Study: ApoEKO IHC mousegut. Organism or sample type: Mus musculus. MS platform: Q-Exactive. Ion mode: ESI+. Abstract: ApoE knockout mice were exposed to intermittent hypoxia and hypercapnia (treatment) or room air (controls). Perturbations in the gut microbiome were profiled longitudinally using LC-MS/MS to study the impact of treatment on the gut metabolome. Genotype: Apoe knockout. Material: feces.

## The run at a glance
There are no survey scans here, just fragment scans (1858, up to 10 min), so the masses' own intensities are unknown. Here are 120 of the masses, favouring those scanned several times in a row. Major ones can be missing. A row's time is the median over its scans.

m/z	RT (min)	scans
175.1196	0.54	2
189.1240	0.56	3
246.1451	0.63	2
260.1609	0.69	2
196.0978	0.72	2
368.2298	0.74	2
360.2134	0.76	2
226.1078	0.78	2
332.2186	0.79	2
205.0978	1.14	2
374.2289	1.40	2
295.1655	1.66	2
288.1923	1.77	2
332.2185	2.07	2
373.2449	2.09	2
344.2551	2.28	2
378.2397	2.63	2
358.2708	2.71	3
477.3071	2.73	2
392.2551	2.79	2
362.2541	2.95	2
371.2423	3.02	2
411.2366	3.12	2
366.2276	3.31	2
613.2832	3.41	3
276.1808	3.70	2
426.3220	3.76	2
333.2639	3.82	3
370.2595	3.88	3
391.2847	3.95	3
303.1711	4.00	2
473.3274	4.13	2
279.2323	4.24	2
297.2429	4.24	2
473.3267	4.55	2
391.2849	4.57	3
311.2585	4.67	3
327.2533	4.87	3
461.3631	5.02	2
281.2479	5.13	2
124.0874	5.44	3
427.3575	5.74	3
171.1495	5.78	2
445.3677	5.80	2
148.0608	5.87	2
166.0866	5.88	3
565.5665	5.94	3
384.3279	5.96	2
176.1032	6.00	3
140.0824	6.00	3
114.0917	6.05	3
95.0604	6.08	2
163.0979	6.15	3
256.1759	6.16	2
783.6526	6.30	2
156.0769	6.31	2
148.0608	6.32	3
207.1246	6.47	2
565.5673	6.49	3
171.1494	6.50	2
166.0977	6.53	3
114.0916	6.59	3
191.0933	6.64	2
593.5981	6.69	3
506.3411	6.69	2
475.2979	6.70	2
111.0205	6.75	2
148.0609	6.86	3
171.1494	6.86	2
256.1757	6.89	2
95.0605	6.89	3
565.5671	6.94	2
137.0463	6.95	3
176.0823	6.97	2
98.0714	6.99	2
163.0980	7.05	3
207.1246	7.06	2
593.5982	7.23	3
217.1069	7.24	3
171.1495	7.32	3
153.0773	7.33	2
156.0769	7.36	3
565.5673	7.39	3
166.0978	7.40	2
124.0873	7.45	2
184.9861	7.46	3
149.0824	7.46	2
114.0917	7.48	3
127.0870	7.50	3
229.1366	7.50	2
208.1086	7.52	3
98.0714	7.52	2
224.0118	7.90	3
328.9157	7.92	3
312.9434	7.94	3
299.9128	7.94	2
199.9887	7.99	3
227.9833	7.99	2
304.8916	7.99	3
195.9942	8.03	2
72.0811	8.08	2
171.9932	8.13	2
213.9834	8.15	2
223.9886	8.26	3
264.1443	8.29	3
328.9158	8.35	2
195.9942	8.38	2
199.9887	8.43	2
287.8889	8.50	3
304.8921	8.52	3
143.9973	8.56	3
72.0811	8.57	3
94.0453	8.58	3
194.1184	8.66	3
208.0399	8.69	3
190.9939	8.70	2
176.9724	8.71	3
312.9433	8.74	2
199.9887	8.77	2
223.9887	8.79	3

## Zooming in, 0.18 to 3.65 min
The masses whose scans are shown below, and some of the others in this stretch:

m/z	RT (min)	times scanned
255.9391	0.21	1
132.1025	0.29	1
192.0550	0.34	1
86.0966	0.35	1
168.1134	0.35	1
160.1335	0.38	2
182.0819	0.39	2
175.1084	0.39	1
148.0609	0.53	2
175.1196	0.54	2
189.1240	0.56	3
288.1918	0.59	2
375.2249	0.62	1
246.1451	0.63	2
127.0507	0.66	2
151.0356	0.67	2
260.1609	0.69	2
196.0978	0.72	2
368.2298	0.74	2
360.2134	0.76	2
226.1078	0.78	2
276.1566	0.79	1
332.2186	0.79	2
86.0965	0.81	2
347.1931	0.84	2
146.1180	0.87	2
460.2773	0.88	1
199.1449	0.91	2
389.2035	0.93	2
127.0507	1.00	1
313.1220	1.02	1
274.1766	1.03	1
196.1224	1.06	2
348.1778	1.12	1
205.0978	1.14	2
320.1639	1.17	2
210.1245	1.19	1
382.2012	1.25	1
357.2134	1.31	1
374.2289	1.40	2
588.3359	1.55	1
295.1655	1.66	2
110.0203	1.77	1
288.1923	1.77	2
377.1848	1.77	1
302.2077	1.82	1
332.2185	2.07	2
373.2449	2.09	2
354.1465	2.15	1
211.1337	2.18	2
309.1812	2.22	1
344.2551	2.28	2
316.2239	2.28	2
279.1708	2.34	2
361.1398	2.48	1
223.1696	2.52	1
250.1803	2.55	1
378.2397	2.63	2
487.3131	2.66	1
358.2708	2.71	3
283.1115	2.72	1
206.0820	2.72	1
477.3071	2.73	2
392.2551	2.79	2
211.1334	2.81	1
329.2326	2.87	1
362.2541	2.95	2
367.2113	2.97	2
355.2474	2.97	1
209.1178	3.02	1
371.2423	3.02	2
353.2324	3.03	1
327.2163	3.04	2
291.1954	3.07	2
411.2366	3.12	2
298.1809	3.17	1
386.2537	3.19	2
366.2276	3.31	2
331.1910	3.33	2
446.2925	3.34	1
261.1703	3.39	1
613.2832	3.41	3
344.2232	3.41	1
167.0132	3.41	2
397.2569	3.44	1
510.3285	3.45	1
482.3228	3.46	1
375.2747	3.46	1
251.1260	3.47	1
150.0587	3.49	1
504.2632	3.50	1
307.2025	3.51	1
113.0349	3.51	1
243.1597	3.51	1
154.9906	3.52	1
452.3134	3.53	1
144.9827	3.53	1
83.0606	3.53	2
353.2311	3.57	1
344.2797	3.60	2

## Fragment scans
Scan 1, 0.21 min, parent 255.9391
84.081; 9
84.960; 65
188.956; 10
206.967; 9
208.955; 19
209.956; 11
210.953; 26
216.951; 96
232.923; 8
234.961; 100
Reads as inorganic or metal-containing ion. Estimated probability 0.80.

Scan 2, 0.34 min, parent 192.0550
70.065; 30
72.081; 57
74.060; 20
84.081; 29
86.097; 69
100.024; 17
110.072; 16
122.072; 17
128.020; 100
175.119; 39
Fragments with one fitting formula: 110.072 C5H8N3+, 84.081 C5H10N+, 74.060 C3H8NO+, 72.081 C4H10N+, 70.065 C4H8N+. Often a marker: 110.072 (histidine immonium), 84.081 (lysine or pipecolate immonium), 70.065 (proline immonium); isomers are possible. Formula: undetermined. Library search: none.

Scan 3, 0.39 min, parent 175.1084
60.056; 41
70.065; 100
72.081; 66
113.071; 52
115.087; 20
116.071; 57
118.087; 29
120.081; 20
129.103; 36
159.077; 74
[M+H]+ of C7H14N2O3; a weak lead is Gly-Val, CC(C)C(NC(=O)CN)C(=O)O or something close to it. Estimated probability 0.58. Class: Carboxylic acids and derivatives.
Assigned peaks:
- 70.065: C4H8N+ loss of C3H7NO3
- 72.081: C4H10N+ loss of C3H5NO3
- 113.071: C5H9N2O+ loss of C2H6O2
- 115.087: C5H11N2O+ loss of C2H4O2
- 116.071: C5H10NO2+ loss of C2H5NO
- 118.087: C5H12NO2+ loss of C2H3NO
- 129.103: C6H13N2O+ loss of CH2O2
- 159.077: C6H11N2O3+ loss of CH4
Candidates for C7H14N2O3 [M+H]+, with the chance of each:
- Gly-Val, CC(C)C(NC(=O)CN)C(=O)O: 44%
- none of these: 56%

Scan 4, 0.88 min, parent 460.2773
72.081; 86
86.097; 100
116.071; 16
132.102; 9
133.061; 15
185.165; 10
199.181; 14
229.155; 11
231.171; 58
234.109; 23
Best ion formula, uncertain: C20H38N5O7+. Estimated probability 0.89.
Assigned peaks:
- 72.081: C4H10N+
- 86.097: C5H12N+
- 116.071: C5H10NO2+
- 132.102: C6H14NO2+
- 133.061: C4H9N2O3+
- 185.165: C10H21N2O+
- 199.181: C11H23N2O+
- 229.155: C11H21N2O3+
- 231.171: C11H23N2O3+
- 234.109: C8H16N3O5+

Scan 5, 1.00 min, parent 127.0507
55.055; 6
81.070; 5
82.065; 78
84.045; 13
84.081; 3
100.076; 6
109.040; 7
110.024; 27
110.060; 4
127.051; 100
Likely formula C5H6N2O2 ([M+H]+, ion C5H7N2O2+).

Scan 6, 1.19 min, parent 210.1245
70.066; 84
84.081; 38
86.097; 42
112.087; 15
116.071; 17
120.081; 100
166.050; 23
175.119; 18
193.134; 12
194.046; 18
Best ion formula, uncertain: C10H16N3O2+. Estimated probability 0.70.
Assigned peaks:
- 70.066: C4H8N+ loss of C6H8N2O2
- 84.081: C5H10N+ loss of C5H6N2O2
- 86.097: C5H12N+ loss of C5H4N2O2
- 112.087: C5H10N3+ loss of C5H6O2
- 116.071: C5H10NO2+ loss of C5H6N2
- 120.081: C8H10N+ loss of C2H6N2O2

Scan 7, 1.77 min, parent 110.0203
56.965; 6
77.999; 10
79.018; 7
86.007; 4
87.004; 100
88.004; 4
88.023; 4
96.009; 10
Reads as inorganic or metal-containing ion. Estimated probability 0.81.

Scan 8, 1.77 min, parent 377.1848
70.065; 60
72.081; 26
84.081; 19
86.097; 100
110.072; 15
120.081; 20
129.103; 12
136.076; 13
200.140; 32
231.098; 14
[M+H]+ of C15H28N4O5S; a weak lead is Ile-Asn-Met, CCC(C)C(N)C(=O)NC(CC(N)=O)C(=O)NC(CCSC)C(=O)O or something close to it. Estimated probability 0.52. Class: Polypeptides.
Assigned peaks:
- 70.065: C4H8N+
- 72.081: C4H10N+
- 84.081: C5H10N+
- 86.097: C5H12N+
- 110.072: C5H8N3+
- 120.081: C8H10N+
- 129.103: C6H13N2O+
- 136.076: C8H10NO+
- 200.140: C9H18N3O2+ loss of C6H11NO3S
- 231.098: C9H15N2O5+ loss of C6H14N2S

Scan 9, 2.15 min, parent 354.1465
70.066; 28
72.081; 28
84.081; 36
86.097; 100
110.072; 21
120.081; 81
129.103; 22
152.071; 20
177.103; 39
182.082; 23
Formula candidates: C16H21FN3O5+ 0.85. If right, neutral C16H20FN3O5, [M+H]+. Assuming C16H21FN3O5+: peaks explained: 177.103 C10H13N2O+, 152.071 C8H10NO2+, 129.103 C6H13N2O+, 120.081 C8H10N+, 110.072 C5H8N3+, 86.097 C5H12N+, 84.081 C5H10N+, 72.081 C4H10N+, 70.066 C4H8N+. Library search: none.

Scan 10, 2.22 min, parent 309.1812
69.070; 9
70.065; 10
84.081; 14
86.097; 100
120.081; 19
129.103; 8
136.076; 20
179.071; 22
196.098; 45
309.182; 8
Likely formula C16H24N2O4 ([M+H]+, ion C16H25N2O4+). Estimated probability 0.83. Class: Carboxylic acids and derivatives.
Assigned peaks:
- 69.070: C5H9+
- 70.065: C4H8N+
- 84.081: C5H10N+
- 86.097: C5H12N+
- 120.081: C8H10N+ loss of C8H15NO4
- 129.103: C6H13N2O+ loss of C10H12O3
- 136.076: C8H10NO+ loss of C8H15NO3
- 179.071: C10H11O3+ loss of C6H14N2O
- 196.098: C10H14NO3+ loss of C6H11NO
- 309.182: C16H25N2O4+ (precursor)

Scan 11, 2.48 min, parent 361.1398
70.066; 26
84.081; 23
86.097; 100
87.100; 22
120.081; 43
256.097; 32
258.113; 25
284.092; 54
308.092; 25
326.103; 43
Losses from the precursor: H2O + NH3 to 326.103. Formula candidates: C18H21N2O6+ 0.69. If right, neutral C18H20N2O6, [M+H]+. Assuming C18H21N2O6+: fragments: 326.103 C18H16NO5+, 308.092 C18H14NO4+, 284.092 C16H14NO4+, 258.113 C15H16NO3+, 256.097 C15H14NO3+, 120.081 C8H10N+, 86.097 C5H12N+, 84.081 C5H10N+, 70.066 C4H8N+. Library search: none.

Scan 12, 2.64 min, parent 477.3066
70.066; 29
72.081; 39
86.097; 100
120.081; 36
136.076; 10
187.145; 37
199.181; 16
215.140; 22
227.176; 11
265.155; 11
Likely formula C25H40N4O5 ([M+H]+, ion C25H41N4O5+). Estimated probability 0.86. Class: Polypeptides.
Assigned peaks:
- 70.066: C4H8N+
- 72.081: C4H10N+
- 86.097: C5H12N+
- 120.081: C8H10N+
- 136.076: C8H10NO+
- 187.145: C9H19N2O2+
- 199.181: C11H23N2O+
- 215.140: C10H19N2O3+
- 227.176: C12H23N2O2+
- 265.155: C14H21N2O3+

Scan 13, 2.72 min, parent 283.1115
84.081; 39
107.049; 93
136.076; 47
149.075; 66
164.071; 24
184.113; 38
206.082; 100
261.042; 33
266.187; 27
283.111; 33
Likely formula C13H18N2O3S ([M+H]+, ion C13H19N2O3S+). Estimated probability 0.86. Class: Carboxylic acids and derivatives. A better scan would help confirm this.
Assigned peaks:
- 84.081: C5H10N+ loss of C8H9NO3S
- 107.049: C7H7O+ loss of C6H12N2O2S
- 136.076: C8H10NO+ loss of C5H9NO2S
- 149.075: C5H13N2OS+ loss of C8H6O2
- 164.071: C9H10NO2+ loss of C4H9NOS
- 184.113: C13H14N+
- 206.082: C11H12NO3+ loss of C2H7NS
- 283.111: C13H19N2O3S+ (precursor)
Candidates for C13H18N2O3S [M+H]+, with the chance of each:
- O=C(CCNC(=O)Cc1ccc(O)cc1)NCCS (in silico): 12%
- none of these: 88%

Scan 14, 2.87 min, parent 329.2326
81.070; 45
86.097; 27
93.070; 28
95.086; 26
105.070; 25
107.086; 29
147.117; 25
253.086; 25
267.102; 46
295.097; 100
Fragments with one fitting formula: 107.086 C8H11+, 105.070 C8H9+, 95.086 C7H11+, 93.070 C7H9+, 86.097 C5H12N+, 81.070 C6H9+. Often a marker: 86.097 (leucine or isoleucine immonium); isomers are possible. Formula: undetermined. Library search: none.

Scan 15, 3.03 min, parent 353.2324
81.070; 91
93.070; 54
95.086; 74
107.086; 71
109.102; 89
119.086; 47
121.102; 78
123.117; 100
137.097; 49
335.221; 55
Precursor ion composition C20H33O5+; no structure assigned.
Assigned peaks:
- 81.070: C6H9+
- 93.070: C7H9+
- 95.086: C7H11+
- 107.086: C8H11+
- 109.102: C8H13+
- 119.086: C9H11+
- 123.117: C9H15+
- 137.097: C9H13O+

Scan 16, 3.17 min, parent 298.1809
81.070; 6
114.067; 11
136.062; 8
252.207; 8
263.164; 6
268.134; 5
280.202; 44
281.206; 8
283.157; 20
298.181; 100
Fragments with one fitting formula: 136.062 C5H6N5+, 81.070 C6H9+. Often a marker: 136.062 (protonated adenine); isomers are possible. Formula: undetermined. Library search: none.

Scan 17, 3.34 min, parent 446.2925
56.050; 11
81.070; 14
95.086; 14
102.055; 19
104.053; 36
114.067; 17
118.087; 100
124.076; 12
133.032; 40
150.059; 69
Likely formula C23H43NO5S ([M+H]+, ion C23H44NO5S+). Estimated probability 0.88. Class: Carboxylic acids and derivatives.
Assigned peaks:
- 56.050: C3H6N+
- 81.070: C6H9+
- 95.086: C7H11+
- 102.055: C4H8NO2+
- 104.053: C4H10NS+
- 118.087: C5H12NO2+
- 124.076: C7H10NO+
- 133.032: C5H9O2S+
- 150.059: C5H12NO2S+

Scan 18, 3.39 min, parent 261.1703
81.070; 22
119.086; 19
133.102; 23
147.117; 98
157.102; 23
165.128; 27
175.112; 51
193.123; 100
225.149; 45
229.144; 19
Losses from the precursor: CH4O to 229.144, 2 H2O to 225.149. Fragments with one fitting formula: 81.070 C6H9+. Formula: undetermined. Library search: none.

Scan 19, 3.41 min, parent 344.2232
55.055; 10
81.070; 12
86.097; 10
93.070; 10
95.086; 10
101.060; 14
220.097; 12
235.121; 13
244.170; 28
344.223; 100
Formula candidates: C21H30NO3+ 0.72. If right, neutral C21H29NO3, [M+H]+. Assuming C21H30NO3+: assigned ions: 244.170 C16H22NO+, 220.097 C12H14NO3+, 101.060 C5H9O2+, 95.086 C7H11+, 93.070 C7H9+, 86.097 C5H12N+, 81.070 C6H9+, 55.055 C4H7+. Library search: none.

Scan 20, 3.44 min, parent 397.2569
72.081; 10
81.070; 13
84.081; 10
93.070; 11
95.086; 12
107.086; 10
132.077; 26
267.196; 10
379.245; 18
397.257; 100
Fragments with one fitting formula: 107.086 C8H11+, 95.086 C7H11+, 93.070 C7H9+, 84.081 C5H10N+, 81.070 C6H9+, 72.081 C4H10N+. Often a marker: 84.081 (lysine or pipecolate immonium); isomers are possible. Formula: undetermined. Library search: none.

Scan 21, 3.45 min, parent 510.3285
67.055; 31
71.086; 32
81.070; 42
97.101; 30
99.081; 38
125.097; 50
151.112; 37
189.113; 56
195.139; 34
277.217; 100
Likely formula C24H44O10 ([M+NH4]+, ion C24H48NO10+). Estimated probability 0.90.
Assigned peaks:
- 67.055: C5H7+
- 71.086: C5H11+
- 81.070: C6H9+
- 97.101: C7H13+
- 99.081: C6H11O+
- 125.097: C8H13O+
- 151.112: C10H15O+
- 189.113: C9H17O4+
- 195.139: C12H19O2+
- 277.217: C18H29O2+

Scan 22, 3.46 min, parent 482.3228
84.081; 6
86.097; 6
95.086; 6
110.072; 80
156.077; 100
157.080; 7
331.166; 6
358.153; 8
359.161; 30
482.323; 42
Fragments with one fitting formula: 156.077 C6H10N3O2+, 110.072 C5H8N3+, 95.086 C7H11+, 86.097 C5H12N+, 84.081 C5H10N+. Often a marker: 110.072 (histidine immonium); isomers are possible. Formula: undetermined. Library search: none.

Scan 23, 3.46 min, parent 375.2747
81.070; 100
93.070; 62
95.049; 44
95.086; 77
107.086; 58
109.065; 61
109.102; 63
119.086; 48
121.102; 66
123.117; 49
Fragments with one fitting formula: 123.117 C9H15+, 119.086 C9H11+, 109.102 C8H13+, 109.065 C7H9O+, 107.086 C8H11+, 95.086 C7H11+, 95.049 C6H7O+, 93.070 C7H9+, 81.070 C6H9+. Formula: undetermined. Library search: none.

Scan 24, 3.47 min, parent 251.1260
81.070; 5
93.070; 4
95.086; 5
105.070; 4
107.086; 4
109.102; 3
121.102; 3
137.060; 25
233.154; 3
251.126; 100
Best ion formula, uncertain: C12H20NaO4+. Estimated probability 0.78.
Assigned peaks:
- 81.070: C6H9+ loss of C6H11NaO4
- 93.070: C7H9+ loss of C5H11NaO4
- 95.086: C7H11+ loss of C5H9NaO4
- 105.070: C8H9+
- 107.086: C8H11+ loss of C4H9NaO4
- 109.102: C8H13+ loss of C4H7NaO4
- 137.060: C8H9O2+
- 251.126: C12H20NaO4+ (precursor)

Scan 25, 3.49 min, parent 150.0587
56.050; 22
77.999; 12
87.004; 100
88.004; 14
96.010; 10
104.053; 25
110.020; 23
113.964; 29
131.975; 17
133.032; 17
The ion is C5H12NO2S+. Much of the strong signal is not assigned to this ion.

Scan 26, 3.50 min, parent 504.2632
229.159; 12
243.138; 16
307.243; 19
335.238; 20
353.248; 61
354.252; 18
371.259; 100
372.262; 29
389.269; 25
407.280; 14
The ion is C24H42NO8S+.

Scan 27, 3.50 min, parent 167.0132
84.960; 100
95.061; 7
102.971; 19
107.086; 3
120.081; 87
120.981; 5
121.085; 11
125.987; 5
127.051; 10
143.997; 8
Likely calcium adduct ion: CaC5H7N2O2+. A better scan would help confirm this. Estimated probability 0.84.

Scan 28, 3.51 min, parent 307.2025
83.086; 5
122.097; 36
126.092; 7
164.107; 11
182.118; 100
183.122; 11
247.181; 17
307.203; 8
Best ion formula, uncertain: C17H27N2O3+. Estimated probability 0.51.
Assigned peaks:
- 83.086: C6H11+
- 122.097: C8H12N+ loss of C9H15NO3
- 126.092: C7H12NO+ loss of C10H15NO2
- 164.107: C10H14NO+ loss of C7H13NO2
- 182.118: C10H16NO2+ loss of C7H11NO
- 247.181: C15H23N2O+ loss of C2H4O2
- 307.203: C17H27N2O3+ (precursor)

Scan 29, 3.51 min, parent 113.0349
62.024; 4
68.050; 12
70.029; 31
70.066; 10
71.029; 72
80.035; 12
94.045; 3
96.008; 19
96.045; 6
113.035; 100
The ion is C4H5N2O2+.

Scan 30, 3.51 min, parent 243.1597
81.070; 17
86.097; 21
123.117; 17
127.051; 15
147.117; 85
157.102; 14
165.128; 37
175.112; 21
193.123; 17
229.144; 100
Fragments with one fitting formula: 165.128 C11H17O+, 123.117 C9H15+, 86.097 C5H12N+, 81.070 C6H9+. Often a marker: 86.097 (leucine or isoleucine immonium); isomers are possible. Formula: undetermined. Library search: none.

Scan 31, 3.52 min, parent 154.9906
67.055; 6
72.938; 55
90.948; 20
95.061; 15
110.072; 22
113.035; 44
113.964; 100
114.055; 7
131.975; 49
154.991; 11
Likely iron adduct ion: FeC4H7N2O+. Estimated probability 0.87.

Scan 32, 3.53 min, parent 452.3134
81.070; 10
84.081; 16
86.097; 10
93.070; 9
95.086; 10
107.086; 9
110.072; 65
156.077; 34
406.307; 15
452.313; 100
Likely formula C24H41N3O5 ([M+H]+, ion C24H42N3O5+). A better scan would help confirm this. Estimated probability 0.70.
Assigned peaks:
- 81.070: C6H9+
- 84.081: C5H10N+
- 86.097: C5H12N+
- 93.070: C7H9+
- 95.086: C7H11+
- 107.086: C8H11+
- 110.072: C5H8N3+
- 156.077: C6H10N3O2+
- 406.307: C23H40N3O3+ loss of CH2O2
- 452.313: C24H42N3O5+ (precursor)
Candidates for C24H41N3O5 [M+H]+, with the chance of each:
- O=C(O)CCCCCCCCCCCCCCCCC(=O)NC(Cc1cnc[nH]1)C(=O)O (in silico): 11%
- O=C(CCCCCCCC1OC1CCCCCCCCO)NC(Cc1cnc[nH]1)C(=O)O (in silico): 4%
- none of these: 85%

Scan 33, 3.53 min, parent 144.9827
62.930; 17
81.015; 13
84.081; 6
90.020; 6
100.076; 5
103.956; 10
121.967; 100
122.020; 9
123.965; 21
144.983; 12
Reads as inorganic or metal-containing ion. Estimated probability 0.80.

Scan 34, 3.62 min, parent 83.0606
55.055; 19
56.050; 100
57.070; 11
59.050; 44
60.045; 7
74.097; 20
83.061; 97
[M+H]+ of C4H6N2; best candidate, uncertain: Fomepizole, Cc1cn[nH]c1. Estimated probability 0.63. Class: Azoles.
Assigned peaks:
- 56.050: C3H6N+ loss of HCN
- 83.061: C4H7N2+ (precursor)
Candidates for C4H6N2 [M+H]+, with the chance of each:
- Fomepizole, Cc1cn[nH]c1: 63%
- 4-methylimidazole, Cc1cnc[nH]1: 6%
- none of these: 31%

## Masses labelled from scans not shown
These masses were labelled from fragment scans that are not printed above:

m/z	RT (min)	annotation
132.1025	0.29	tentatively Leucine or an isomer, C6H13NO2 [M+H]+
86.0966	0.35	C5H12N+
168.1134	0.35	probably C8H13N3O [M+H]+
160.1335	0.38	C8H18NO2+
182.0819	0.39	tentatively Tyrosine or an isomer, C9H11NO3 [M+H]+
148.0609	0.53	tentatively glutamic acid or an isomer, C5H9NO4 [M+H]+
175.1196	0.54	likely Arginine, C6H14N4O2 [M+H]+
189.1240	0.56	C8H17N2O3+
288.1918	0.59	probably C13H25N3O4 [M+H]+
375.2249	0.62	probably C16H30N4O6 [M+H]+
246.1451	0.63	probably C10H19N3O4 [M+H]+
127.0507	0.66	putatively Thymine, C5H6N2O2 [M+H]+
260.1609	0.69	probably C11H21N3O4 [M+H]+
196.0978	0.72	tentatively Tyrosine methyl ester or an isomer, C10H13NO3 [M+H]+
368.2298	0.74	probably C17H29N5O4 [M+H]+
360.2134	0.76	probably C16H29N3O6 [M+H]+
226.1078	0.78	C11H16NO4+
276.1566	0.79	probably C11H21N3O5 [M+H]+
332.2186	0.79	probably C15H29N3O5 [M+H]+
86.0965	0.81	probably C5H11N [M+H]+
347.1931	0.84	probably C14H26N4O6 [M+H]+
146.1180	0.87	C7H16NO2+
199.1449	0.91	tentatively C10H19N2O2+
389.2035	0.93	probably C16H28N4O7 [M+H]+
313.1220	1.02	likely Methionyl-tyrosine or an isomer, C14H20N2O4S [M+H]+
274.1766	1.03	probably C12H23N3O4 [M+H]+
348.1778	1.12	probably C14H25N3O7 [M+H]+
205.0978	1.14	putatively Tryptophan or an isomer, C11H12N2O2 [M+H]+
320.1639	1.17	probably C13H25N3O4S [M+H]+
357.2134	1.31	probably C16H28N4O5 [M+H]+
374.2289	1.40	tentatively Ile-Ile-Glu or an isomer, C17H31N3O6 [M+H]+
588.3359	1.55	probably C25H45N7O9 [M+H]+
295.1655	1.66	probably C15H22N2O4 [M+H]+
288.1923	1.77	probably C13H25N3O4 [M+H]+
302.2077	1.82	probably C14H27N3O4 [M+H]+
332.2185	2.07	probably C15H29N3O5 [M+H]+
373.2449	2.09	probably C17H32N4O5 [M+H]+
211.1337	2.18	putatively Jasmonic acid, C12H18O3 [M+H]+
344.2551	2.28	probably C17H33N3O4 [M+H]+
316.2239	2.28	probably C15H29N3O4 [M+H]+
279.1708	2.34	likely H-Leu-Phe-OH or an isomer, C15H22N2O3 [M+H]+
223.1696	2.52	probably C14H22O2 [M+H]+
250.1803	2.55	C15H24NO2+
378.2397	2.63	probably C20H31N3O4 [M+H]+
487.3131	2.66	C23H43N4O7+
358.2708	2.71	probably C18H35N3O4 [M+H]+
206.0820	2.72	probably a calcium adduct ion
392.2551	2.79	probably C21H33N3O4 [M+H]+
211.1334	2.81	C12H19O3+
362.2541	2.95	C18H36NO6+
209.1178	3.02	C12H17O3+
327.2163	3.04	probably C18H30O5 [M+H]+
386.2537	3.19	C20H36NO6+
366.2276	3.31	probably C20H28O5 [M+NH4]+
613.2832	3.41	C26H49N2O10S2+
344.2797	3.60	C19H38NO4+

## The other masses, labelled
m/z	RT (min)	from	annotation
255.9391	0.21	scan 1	probably an inorganic or metal-containing ion
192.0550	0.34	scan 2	no label
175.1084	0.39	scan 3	tentatively Gly-Val or an isomer, C7H14N2O3 [M+H]+
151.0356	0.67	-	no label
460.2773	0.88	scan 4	tentatively C20H38N5O7+
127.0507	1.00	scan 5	probably C5H6N2O2 [M+H]+
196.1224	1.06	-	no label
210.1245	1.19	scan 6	tentatively C10H16N3O2+
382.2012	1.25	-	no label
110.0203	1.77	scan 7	probably an inorganic or metal-containing ion
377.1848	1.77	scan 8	tentatively Ile-Asn-Met or an isomer, C15H28N4O5S [M+H]+
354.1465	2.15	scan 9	no label
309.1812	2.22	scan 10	probably C16H24N2O4 [M+H]+
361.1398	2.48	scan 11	no label
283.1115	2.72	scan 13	probably C13H18N2O3S [M+H]+
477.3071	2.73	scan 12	probably C25H40N4O5 [M+H]+
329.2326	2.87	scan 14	no label
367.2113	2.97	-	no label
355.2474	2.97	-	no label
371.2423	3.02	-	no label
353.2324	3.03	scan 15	C20H33O5+
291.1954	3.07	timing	probably [M+H-2H2O]+ of the molecule that gives 327.2163 (C18H30O5)
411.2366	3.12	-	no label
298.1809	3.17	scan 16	no label
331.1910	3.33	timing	probably [M+H-H2O]+ of the molecule that gives 366.2276 (C20H28O5)
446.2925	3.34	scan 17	probably C23H43NO5S [M+H]+
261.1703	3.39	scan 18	no label
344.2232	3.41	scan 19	no label
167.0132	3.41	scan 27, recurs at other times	probably a calcium adduct ion (perhaps background, or a peak's tail)
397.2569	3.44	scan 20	no label
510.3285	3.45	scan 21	probably C24H44O10 [M+NH4]+
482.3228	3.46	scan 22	no label
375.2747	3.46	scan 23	no label
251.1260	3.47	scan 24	tentatively C12H20NaO4+
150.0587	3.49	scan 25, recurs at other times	probably C5H12NO2S+ (the spectrum may be mixed) (perhaps background, or a peak's tail)
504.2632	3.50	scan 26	probably C24H42NO8S+
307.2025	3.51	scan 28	tentatively C17H27N2O3+
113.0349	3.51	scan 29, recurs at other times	probably C4H5N2O2+ (perhaps background, or a peak's tail)
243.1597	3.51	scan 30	no label
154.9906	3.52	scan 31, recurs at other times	probably an iron adduct ion (perhaps background, or a peak's tail)
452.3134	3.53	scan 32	probably C24H41N3O5 [M+H]+
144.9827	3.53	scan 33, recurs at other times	probably an inorganic or metal-containing ion (perhaps background, or a peak's tail)
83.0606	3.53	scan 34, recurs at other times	tentatively Fomepizole, C4H6N2 [M+H]+ (perhaps background, or a peak's tail)
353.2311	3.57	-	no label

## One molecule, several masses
- At 3.04 min, 2 masses probably come from one molecule, C18H30O5: 327.2163 [M+H]+ and 291.1954 [M+H-2H2O]+.
- At 3.31 min, 2 masses probably come from one molecule, C20H28O5: 366.2276 [M+NH4]+ and 331.1910 [M+H-H2O]+.